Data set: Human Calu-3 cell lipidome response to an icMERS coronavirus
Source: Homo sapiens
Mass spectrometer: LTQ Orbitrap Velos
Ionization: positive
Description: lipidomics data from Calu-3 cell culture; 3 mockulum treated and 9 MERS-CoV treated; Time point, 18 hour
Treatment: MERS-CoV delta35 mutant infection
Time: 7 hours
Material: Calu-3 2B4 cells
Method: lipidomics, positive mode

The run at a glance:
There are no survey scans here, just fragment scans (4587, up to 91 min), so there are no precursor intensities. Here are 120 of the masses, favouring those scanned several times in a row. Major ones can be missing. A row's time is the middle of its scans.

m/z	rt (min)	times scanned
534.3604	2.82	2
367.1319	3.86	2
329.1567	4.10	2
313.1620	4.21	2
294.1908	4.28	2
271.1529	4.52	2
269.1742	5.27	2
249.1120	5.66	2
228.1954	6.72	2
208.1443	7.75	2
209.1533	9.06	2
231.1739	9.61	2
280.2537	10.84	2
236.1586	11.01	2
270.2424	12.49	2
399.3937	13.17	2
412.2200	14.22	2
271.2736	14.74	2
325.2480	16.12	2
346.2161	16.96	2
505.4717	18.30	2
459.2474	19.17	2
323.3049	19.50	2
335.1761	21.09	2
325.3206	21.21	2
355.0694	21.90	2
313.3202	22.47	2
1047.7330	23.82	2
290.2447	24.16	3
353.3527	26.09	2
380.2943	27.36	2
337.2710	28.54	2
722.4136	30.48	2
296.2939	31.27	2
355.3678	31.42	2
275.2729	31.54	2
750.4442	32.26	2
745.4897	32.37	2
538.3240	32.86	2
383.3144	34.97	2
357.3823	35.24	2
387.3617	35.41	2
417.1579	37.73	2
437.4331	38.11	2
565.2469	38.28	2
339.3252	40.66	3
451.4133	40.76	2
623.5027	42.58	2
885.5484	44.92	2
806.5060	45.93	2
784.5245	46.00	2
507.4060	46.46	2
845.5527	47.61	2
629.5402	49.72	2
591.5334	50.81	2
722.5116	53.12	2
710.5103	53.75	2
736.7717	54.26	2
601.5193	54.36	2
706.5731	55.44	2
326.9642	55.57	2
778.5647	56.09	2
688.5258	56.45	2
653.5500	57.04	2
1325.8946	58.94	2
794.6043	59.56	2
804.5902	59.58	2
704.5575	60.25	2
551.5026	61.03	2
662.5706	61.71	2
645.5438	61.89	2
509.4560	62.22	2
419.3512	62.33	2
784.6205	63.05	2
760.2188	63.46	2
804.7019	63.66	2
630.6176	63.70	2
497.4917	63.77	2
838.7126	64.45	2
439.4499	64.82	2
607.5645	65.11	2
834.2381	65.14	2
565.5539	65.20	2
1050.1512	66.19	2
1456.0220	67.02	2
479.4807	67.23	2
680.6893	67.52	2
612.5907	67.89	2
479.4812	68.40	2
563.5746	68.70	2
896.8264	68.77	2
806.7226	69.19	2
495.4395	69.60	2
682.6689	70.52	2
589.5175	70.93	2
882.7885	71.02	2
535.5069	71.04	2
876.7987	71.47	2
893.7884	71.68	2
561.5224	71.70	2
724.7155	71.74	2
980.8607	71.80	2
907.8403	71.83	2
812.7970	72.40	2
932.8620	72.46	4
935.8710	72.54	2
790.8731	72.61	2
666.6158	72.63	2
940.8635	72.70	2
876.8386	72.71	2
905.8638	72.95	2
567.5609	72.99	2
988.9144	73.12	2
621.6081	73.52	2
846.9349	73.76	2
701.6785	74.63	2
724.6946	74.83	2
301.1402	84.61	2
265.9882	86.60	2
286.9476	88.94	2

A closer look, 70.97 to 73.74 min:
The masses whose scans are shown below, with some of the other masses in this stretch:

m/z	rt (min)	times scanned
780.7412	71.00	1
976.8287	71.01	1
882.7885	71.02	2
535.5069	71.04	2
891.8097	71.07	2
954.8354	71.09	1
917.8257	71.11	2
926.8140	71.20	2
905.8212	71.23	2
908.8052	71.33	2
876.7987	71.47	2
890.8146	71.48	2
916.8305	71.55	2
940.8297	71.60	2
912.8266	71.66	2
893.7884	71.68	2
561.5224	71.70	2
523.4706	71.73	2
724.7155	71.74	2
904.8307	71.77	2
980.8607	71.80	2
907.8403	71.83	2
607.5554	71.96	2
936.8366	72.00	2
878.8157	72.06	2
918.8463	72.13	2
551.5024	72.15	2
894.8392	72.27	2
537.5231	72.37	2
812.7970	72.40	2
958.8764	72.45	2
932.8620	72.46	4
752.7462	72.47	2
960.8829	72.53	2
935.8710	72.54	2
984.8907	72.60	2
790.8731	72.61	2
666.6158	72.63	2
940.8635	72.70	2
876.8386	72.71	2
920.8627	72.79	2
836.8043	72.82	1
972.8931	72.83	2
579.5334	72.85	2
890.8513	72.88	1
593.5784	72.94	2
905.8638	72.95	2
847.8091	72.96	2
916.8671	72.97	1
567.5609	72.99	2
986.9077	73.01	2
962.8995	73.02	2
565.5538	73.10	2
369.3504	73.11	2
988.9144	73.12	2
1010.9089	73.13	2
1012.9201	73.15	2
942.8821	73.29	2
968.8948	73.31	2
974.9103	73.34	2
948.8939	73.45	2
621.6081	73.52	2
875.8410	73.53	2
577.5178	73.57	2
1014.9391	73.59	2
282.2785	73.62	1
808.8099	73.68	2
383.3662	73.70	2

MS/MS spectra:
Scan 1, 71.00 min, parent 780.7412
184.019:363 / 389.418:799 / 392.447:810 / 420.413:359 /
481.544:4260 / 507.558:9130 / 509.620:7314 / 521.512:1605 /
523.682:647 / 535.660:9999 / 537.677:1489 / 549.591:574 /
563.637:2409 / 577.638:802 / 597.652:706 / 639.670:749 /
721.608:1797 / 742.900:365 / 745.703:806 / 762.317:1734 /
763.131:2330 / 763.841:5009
Tentative composition C49H98NO5+. A better scan would help confirm this.

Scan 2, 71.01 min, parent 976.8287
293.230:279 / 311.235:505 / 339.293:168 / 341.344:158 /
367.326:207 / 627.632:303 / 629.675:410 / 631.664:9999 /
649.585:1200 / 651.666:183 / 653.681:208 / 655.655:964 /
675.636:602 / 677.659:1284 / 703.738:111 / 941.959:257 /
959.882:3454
Tentative composition C63H110NO6+. Confidence 0.90. Likely class: Glycerolipids. A better scan would help confirm this.
Peaks: 677.659 = C48H85O+

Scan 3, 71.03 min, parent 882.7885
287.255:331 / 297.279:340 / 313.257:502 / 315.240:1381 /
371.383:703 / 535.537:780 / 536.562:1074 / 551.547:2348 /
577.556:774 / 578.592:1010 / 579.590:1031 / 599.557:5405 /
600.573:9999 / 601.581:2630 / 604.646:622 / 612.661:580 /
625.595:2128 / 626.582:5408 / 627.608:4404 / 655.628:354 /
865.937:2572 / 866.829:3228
Tentative composition C57H104NO5+. Confidence 0.76.
Peaks: 627.608 = C43H79O2+ | 601.581 = C40H75NO2+• | 600.573 = C40H74NO2+ | 577.556 = C38H73O3+

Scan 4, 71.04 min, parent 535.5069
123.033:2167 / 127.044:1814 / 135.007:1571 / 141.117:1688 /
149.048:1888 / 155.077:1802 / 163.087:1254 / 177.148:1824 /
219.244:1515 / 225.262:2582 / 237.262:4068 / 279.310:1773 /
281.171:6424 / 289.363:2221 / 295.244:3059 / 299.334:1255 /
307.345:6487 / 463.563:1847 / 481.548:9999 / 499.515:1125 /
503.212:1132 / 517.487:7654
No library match. No confident formula.

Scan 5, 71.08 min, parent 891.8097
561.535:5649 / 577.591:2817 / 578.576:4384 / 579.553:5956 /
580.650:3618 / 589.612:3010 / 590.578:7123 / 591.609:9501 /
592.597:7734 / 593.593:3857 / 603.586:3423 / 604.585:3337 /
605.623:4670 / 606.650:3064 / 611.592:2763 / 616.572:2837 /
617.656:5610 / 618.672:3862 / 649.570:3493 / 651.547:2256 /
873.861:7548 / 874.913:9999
Tentative composition C55H107N2O6+. This ion alone may not settle the call.

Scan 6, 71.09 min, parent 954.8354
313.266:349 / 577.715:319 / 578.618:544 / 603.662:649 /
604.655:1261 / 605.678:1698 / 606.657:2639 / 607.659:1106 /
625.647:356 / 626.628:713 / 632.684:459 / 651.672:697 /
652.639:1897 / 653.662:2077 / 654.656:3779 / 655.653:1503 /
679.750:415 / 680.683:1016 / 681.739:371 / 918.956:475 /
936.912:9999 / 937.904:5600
Tentative composition C61H110NO6+. The selected precursor is its M+2 isotope peak.

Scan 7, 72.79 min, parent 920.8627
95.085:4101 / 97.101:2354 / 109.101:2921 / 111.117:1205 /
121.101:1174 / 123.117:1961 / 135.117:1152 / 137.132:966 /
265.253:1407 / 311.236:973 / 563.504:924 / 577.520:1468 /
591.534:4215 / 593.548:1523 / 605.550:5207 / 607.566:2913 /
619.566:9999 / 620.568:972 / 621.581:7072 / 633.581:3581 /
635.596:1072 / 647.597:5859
[M+NH4]+ of TG 55:1, C58H110O6 (rule-based lipid annotation).
Peaks: 647.597 = C42H79O4+ | 635.596 = C41H79O4+ | 633.581 = C41H77O4+ | 621.581 = C40H77O4+ | 619.566 = C40H75O4+ | 607.566 = C39H75O4+ | 605.550 = C39H73O4+ | 593.548 = C38H73O4+ | 591.534 = C38H71O4+ | 577.520 = C37H69O4+ | 563.504 = C36H67O4+ | 311.236 = C22H31O+ | 265.253 = C18H33O+ | 137.132 = C10H17+ | 135.117 = C10H15+ | 123.117 = C9H15+ | 121.101 = C9H13+ | 111.117 = C8H15+ | 109.101 = C8H13+ | 97.101 = C7H13+ | 95.085 = C7H11+

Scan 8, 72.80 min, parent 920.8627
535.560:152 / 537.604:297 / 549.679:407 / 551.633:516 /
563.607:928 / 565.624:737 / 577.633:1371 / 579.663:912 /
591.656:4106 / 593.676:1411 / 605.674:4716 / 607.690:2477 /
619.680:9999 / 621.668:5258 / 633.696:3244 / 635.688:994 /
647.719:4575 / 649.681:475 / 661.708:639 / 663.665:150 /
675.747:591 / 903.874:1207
Tentative composition C58H114NO6+.

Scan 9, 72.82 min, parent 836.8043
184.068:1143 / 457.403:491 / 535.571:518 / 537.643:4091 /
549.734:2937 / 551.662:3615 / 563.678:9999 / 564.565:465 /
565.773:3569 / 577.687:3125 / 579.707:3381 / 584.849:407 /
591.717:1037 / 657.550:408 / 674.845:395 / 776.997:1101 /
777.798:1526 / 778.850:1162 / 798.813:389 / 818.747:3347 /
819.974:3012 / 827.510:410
Tentative composition C53H106NO5+. A better scan would help confirm this.

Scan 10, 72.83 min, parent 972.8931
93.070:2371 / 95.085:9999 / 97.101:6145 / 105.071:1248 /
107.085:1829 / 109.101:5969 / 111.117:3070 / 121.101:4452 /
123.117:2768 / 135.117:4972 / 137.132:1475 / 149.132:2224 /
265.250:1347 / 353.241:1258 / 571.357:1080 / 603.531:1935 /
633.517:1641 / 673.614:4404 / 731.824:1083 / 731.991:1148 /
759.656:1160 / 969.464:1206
[M+NH4]+ of TG 59:3, C62H114O6 (rule-based lipid annotation). Sum composition; the individual chains are not resolved.
Peaks: 673.614 = C44H81O4+ | 149.132 = C11H17+ | 137.132 = C10H17+ | 135.117 = C10H15+ | 123.117 = C9H15+ | 121.101 = C9H13+ | 111.117 = C8H15+ | 109.101 = C8H13+ | 107.085 = C8H11+ | 105.071 = C8H9+ | 97.101 = C7H13+ | 95.085 = C7H11+ | 93.070 = C7H9+

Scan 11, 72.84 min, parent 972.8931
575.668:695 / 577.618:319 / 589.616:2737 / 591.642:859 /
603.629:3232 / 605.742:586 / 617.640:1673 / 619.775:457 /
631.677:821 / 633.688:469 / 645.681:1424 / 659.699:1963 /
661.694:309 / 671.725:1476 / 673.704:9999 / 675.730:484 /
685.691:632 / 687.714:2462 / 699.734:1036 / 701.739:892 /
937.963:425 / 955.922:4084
Tentative composition C62H118NO6+. A better scan would help confirm this.

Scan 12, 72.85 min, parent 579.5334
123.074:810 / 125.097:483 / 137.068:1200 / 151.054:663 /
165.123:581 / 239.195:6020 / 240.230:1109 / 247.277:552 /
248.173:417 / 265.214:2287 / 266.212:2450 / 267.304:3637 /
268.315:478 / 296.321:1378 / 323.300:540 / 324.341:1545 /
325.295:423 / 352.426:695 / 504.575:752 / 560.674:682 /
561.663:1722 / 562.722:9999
Ion formula C37H71O4+; adduct and structure open. A better scan would help confirm this. Some main peaks are unassigned, so the spectrum may be mixed.

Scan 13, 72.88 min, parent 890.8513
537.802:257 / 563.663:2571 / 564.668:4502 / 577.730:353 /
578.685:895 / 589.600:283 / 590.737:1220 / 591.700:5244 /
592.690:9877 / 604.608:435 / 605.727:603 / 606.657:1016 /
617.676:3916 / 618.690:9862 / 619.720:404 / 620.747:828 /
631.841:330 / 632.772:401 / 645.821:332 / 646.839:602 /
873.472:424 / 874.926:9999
Tentative composition C57H112NO5+. A better scan would help confirm this.

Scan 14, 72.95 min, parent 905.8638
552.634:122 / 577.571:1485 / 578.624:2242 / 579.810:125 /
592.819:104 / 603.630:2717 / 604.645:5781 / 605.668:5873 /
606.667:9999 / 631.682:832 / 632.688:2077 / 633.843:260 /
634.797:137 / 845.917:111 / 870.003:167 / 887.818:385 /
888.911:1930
Tentative composition C57H113N2O5+. A better scan would help confirm this. Confidence 0.73.
Peaks: 605.668 = C41H85N2+ | 578.624 = C39H80NO+

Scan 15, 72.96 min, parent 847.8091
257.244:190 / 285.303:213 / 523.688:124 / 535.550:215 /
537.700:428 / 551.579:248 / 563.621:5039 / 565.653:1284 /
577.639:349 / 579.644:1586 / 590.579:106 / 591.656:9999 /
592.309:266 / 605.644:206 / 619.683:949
Tentative composition C55H107O5+. This ion alone may not settle the call. Some main peaks are unassigned, so the spectrum may be mixed.

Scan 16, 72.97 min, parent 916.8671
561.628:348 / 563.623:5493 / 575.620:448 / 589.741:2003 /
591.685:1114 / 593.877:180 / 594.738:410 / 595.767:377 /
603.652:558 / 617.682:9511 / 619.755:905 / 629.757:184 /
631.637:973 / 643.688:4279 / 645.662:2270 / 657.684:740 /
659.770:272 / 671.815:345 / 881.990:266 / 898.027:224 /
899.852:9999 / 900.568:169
Tentative composition C59H114NO5+. A better scan would help confirm this.

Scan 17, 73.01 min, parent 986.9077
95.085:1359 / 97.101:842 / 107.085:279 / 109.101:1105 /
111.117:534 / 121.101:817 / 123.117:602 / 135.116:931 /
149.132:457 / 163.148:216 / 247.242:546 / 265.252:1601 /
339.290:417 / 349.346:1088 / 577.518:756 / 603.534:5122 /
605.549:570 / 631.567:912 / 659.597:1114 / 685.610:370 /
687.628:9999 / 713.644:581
Lipid: TG 60:3 (C63H116O6, [M+NH4]+).
Peaks: 713.644 = C47H85O4+ | 687.628 = C45H83O4+ | 659.597 = C43H79O4+ | 631.567 = C41H75O4+ | 605.549 = C39H73O4+ | 603.534 = C39H71O4+ | 577.518 = C37H69O4+ | 349.346 = C24H45O+ | 339.290 = C21H39O3+ | 265.252 = C18H33O+ | 247.242 = C18H31+ | 149.132 = C11H17+ | 135.116 = C10H15+ | 123.117 = C9H15+ | 121.101 = C9H13+ | 111.117 = C8H15+ | 109.101 = C8H13+ | 97.101 = C7H13+ | 95.085 = C7H11+

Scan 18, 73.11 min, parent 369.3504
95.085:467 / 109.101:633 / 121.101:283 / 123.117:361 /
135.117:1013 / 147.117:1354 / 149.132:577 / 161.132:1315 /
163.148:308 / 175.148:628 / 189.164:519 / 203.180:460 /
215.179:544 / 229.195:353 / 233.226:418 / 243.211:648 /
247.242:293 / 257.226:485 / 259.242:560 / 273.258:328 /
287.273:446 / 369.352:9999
Ion formula C27H45+; adduct and structure open. Confidence 1.00. Likely class: Steroids and steroid derivatives.
Peaks: 369.352 = C27H45+ (precursor) | 287.273 = C21H35+ (loss of C6H10) | 273.258 = C20H33+ (loss of C7H12) | 259.242 = C19H31+ (loss of C8H14) | 257.226 = C19H29+ (loss of C8H16) | 247.242 = C18H31+ (loss of C9H14) | 243.211 = C18H27+ (loss of C9H18) | 233.226 = C17H29+ (loss of C10H16) | 229.195 = C17H25+ (loss of C10H20) | 215.179 = C16H23+ (loss of C11H22) | 203.180 = C15H23+ (loss of C12H22) | 189.164 = C14H21+ (loss of C13H24) | 175.148 = C13H19+ (loss of C14H26) | 163.148 = C12H19+ | 161.132 = C12H17+ | 149.132 = C11H17+ | 147.117 = C11H15+ | 135.117 = C10H15+ | 123.117 = C9H15+ | 121.101 = C9H13+ | 109.101 = C8H13+ | 95.085 = C7H11+

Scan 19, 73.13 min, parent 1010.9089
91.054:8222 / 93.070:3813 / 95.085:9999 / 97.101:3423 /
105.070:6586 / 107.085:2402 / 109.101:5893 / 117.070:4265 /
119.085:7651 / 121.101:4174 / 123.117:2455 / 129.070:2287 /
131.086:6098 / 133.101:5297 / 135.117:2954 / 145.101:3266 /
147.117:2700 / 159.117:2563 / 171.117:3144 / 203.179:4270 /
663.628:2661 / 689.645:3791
Lipid: TG 62:5 (C65H116O6, [M+NH4]+). Sum composition; the individual chains are not resolved.
Peaks: 689.645 = C45H85O4+ | 663.628 = C43H83O4+ | 203.179 = C15H23+ | 171.117 = C13H15+ | 159.117 = C12H15+ | 147.117 = C11H15+ | 145.101 = C11H13+ | 135.117 = C10H15+ | 133.101 = C10H13+ | 131.086 = C10H11+ | 129.070 = C10H9+ | 123.117 = C9H15+ | 121.101 = C9H13+ | 119.085 = C9H11+ | 117.070 = C9H9+ | 109.101 = C8H13+ | 107.085 = C8H11+ | 105.070 = C8H9+ | 97.101 = C7H13+ | 95.085 = C7H11+ | 93.070 = C7H9+ | 91.054 = C7H7+

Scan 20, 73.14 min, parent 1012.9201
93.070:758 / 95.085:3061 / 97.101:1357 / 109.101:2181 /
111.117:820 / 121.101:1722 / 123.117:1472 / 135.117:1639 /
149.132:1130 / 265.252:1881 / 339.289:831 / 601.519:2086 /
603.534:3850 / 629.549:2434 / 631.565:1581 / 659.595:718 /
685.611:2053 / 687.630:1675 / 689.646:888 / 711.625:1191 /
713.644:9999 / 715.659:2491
triacylglycerol; TG 62:4; C65H118O6; [M+NH4]+.
Peaks: 715.659 = C47H87O4+ | 713.644 = C47H85O4+ | 689.646 = C45H85O4+ | 687.630 = C45H83O4+ | 685.611 = C45H81O4+ | 659.595 = C43H79O4+ | 631.565 = C41H75O4+ | 629.549 = C41H73O4+ | 603.534 = C39H71O4+ | 601.519 = C39H69O4+ | 339.289 = C21H39O3+ | 265.252 = C18H33O+ | 149.132 = C11H17+ | 135.117 = C10H15+ | 123.117 = C9H15+ | 121.101 = C9H13+ | 111.117 = C8H15+ | 109.101 = C8H13+ | 97.101 = C7H13+ | 95.085 = C7H11+ | 93.070 = C7H9+

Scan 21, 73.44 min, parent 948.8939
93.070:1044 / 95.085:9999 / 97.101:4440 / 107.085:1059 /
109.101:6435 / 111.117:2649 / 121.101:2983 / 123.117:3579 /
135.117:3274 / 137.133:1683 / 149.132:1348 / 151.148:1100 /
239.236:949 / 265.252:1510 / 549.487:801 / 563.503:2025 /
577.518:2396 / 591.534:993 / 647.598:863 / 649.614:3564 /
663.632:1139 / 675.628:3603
triacylglycerol; TG 57:1; C60H114O6; [M+NH4]+.
Peaks: 675.628 = C44H83O4+ | 649.614 = C42H81O4+ | 647.598 = C42H79O4+ | 591.534 = C38H71O4+ | 577.518 = C37H69O4+ | 563.503 = C36H67O4+ | 549.487 = C35H65O4+ | 265.252 = C18H33O+ | 239.236 = C16H31O+ | 151.148 = C11H19+ | 149.132 = C11H17+ | 137.133 = C10H17+ | 135.117 = C10H15+ | 123.117 = C9H15+ | 121.101 = C9H13+ | 111.117 = C8H15+ | 109.101 = C8H13+ | 107.085 = C8H11+ | 97.101 = C7H13+ | 95.085 = C7H11+ | 93.070 = C7H9+

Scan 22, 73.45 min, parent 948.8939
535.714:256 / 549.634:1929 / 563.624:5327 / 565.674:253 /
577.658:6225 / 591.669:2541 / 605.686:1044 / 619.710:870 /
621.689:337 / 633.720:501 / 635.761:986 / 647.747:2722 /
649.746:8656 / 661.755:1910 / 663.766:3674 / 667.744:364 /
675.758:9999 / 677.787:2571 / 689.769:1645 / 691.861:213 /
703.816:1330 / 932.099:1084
Ion formula C60H118NO6+; adduct and structure open. A better scan would help confirm this.

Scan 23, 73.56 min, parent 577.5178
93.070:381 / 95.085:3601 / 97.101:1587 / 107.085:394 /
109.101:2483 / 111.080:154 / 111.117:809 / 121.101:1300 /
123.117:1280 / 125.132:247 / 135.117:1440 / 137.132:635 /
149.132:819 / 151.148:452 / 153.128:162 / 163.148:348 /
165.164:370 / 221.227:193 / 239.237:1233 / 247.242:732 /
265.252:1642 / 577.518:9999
Ion formula C37H69O4+; adduct and structure open. Confidence 1.00. Likely class: Glycerolipids.
Peaks: 577.518 = C37H69O4+ (precursor) | 265.252 = C18H33O+ | 247.242 = C18H31+ | 239.237 = C16H31O+ | 221.227 = C16H29+ | 165.164 = C12H21+ | 163.148 = C12H19+ | 153.128 = C10H17O+ | 151.148 = C11H19+ | 149.132 = C11H17+ | 137.132 = C10H17+ | 135.117 = C10H15+ | 125.132 = C9H17+ | 123.117 = C9H15+ | 121.101 = C9H13+ | 111.117 = C8H15+ | 111.080 = C7H11O+ | 109.101 = C8H13+ | 107.085 = C8H11+ | 97.101 = C7H13+ | 95.085 = C7H11+ | 93.070 = C7H9+

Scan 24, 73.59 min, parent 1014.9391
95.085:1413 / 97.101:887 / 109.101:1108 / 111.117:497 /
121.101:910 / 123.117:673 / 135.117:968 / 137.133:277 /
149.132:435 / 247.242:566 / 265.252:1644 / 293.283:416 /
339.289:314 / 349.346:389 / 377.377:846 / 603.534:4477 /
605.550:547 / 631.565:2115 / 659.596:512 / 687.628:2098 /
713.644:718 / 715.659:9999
[M+NH4]+ of TG 62:3, C65H120O6 (rule-based lipid annotation).
Peaks: 715.659 = C47H87O4+ | 713.644 = C47H85O4+ | 687.628 = C45H83O4+ | 659.596 = C43H79O4+ | 631.565 = C41H75O4+ | 605.550 = C39H73O4+ | 603.534 = C39H71O4+ | 377.377 = C26H49O+ | 293.283 = C20H37O+ | 265.252 = C18H33O+ | 247.242 = C18H31+ | 149.132 = C11H17+ | 135.117 = C10H15+ | 123.117 = C9H15+ | 121.101 = C9H13+ | 111.117 = C8H15+ | 109.101 = C8H13+ | 97.101 = C7H13+ | 95.085 = C7H11+

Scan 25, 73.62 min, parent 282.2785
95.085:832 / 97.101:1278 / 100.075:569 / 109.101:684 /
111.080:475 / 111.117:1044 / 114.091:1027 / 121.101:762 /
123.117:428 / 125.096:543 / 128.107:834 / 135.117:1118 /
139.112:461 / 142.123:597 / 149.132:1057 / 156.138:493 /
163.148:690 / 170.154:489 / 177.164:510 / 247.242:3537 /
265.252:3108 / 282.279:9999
Lipid FA 18:1 amide (C18H35NO, [M+H]+), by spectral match. (fatty acid amide).
Peaks: 282.279 = C18H36NO+ (precursor) | 265.252 = C18H33O+ (loss of NH3) | 247.242 = C18H31+ (loss of H2O + NH3) | 170.154 = C10H20NO+ (loss of C8H16) | 156.138 = C9H18NO+ (loss of C9H18) | 149.132 = C11H17+ | 142.123 = C8H16NO+ (loss of C10H20) | 139.112 = C9H15O+ (loss of C9H21N) | 135.117 = C10H15+ | 128.107 = C7H14NO+ (loss of C11H22) | 125.096 = C8H13O+ (loss of C10H23N) | 123.117 = C9H15+ (loss of C9H21NO) | 121.101 = C9H13+ | 114.091 = C6H12NO+ (loss of C12H24) | 111.117 = C8H15+ (loss of C10H21NO) | 111.080 = C7H11O+ (loss of C11H25N) | 109.101 = C8H13+ (loss of C10H23NO) | 100.075 = C5H10NO+ (loss of C13H26) | 97.101 = C7H13+ (loss of C11H23NO) | 95.085 = C7H11+ (loss of C11H25NO)

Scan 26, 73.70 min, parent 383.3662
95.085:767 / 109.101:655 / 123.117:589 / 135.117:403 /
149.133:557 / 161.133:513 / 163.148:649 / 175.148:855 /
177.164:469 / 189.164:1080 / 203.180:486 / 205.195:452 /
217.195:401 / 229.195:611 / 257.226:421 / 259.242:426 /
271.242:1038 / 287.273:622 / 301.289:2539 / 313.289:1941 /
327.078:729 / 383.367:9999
Ion formula C28H47+; adduct and structure open. Confidence 0.95. Likely class: Steroids and steroid derivatives.
Peaks: 383.367 = C28H47+ (precursor) | 313.289 = C23H37+ (loss of C5H10) | 301.289 = C22H37+ (loss of C6H10) | 287.273 = C21H35+ (loss of C7H12) | 271.242 = C20H31+ (loss of C8H16) | 259.242 = C19H31+ (loss of C9H16) | 257.226 = C19H29+ (loss of C9H18) | 229.195 = C17H25+ (loss of C11H22) | 217.195 = C16H25+ (loss of C12H22) | 205.195 = C15H25+ (loss of C13H22) | 203.180 = C15H23+ (loss of C13H24) | 189.164 = C14H21+ (loss of C14H26) | 177.164 = C13H21+ | 175.148 = C13H19+ | 163.148 = C12H19+ | 161.133 = C12H17+ | 149.133 = C11H17+ | 135.117 = C10H15+ | 123.117 = C9H15+ | 109.101 = C8H13+ | 95.085 = C7H11+

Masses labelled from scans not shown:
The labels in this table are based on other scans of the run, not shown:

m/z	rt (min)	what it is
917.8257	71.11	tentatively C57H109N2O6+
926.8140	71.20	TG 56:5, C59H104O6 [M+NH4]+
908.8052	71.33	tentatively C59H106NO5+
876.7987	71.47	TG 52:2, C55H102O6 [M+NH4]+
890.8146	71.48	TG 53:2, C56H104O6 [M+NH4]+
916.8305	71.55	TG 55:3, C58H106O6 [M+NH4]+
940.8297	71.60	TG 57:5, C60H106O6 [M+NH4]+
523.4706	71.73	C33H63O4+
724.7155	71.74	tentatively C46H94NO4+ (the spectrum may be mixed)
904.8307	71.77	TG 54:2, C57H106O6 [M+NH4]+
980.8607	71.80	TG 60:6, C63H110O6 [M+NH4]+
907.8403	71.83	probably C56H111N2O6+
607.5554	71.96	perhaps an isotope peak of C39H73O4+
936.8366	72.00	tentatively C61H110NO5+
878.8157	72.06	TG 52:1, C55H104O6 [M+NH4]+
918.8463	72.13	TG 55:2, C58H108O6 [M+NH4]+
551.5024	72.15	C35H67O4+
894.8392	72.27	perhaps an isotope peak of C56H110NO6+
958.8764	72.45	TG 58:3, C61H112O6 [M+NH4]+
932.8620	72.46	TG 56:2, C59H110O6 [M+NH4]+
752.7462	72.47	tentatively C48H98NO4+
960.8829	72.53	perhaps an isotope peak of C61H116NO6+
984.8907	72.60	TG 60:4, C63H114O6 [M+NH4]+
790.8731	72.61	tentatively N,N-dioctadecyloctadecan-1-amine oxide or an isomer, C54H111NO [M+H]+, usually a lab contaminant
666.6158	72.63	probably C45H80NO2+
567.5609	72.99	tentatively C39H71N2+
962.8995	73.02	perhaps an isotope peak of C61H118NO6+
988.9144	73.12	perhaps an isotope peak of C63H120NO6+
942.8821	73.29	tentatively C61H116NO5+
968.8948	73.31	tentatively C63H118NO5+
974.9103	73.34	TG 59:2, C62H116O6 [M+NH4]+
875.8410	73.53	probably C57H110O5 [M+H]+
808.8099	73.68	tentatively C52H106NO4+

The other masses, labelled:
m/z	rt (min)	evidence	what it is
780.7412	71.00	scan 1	tentatively C49H98NO5+
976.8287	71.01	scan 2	tentatively C63H110NO6+
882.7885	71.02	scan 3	tentatively C57H104NO5+
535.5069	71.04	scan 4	not assigned
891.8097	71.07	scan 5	tentatively C55H107N2O6+
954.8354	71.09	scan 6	perhaps an isotope peak of C61H110NO6+
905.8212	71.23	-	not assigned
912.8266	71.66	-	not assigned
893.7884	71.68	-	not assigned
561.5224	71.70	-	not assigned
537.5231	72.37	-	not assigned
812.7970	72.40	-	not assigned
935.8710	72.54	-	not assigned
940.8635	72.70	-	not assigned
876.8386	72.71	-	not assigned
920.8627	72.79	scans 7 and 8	TG 55:1, C58H110O6 [M+NH4]+
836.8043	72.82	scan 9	tentatively C53H106NO5+
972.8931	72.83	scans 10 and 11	TG 59:3, C62H114O6 [M+NH4]+
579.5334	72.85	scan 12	probably C37H71O4+ (the spectrum may be mixed)
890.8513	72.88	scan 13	tentatively C57H112NO5+
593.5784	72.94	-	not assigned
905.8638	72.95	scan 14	tentatively C57H113N2O5+
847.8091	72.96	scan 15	tentatively C55H107O5+ (the spectrum may be mixed)
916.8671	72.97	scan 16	tentatively C59H114NO5+
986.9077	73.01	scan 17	TG 60:3, C63H116O6 [M+NH4]+
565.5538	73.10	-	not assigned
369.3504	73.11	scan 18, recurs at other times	C27H45+ (perhaps background, or a peak's tail)
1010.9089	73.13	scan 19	TG 62:5, C65H116O6 [M+NH4]+
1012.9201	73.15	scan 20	TG 62:4, C65H118O6 [M+NH4]+
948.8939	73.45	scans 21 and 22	TG 57:1, C60H114O6 [M+NH4]+
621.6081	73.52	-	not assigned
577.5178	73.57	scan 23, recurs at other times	C37H69O4+ (perhaps background, or a peak's tail)
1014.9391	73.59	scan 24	TG 62:3, C65H120O6 [M+NH4]+
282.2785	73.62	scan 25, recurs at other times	putatively FA 18:1 amide, C18H35NO [M+H]+, usually a lab contaminant (perhaps background, or a peak's tail)
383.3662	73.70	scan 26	C28H47+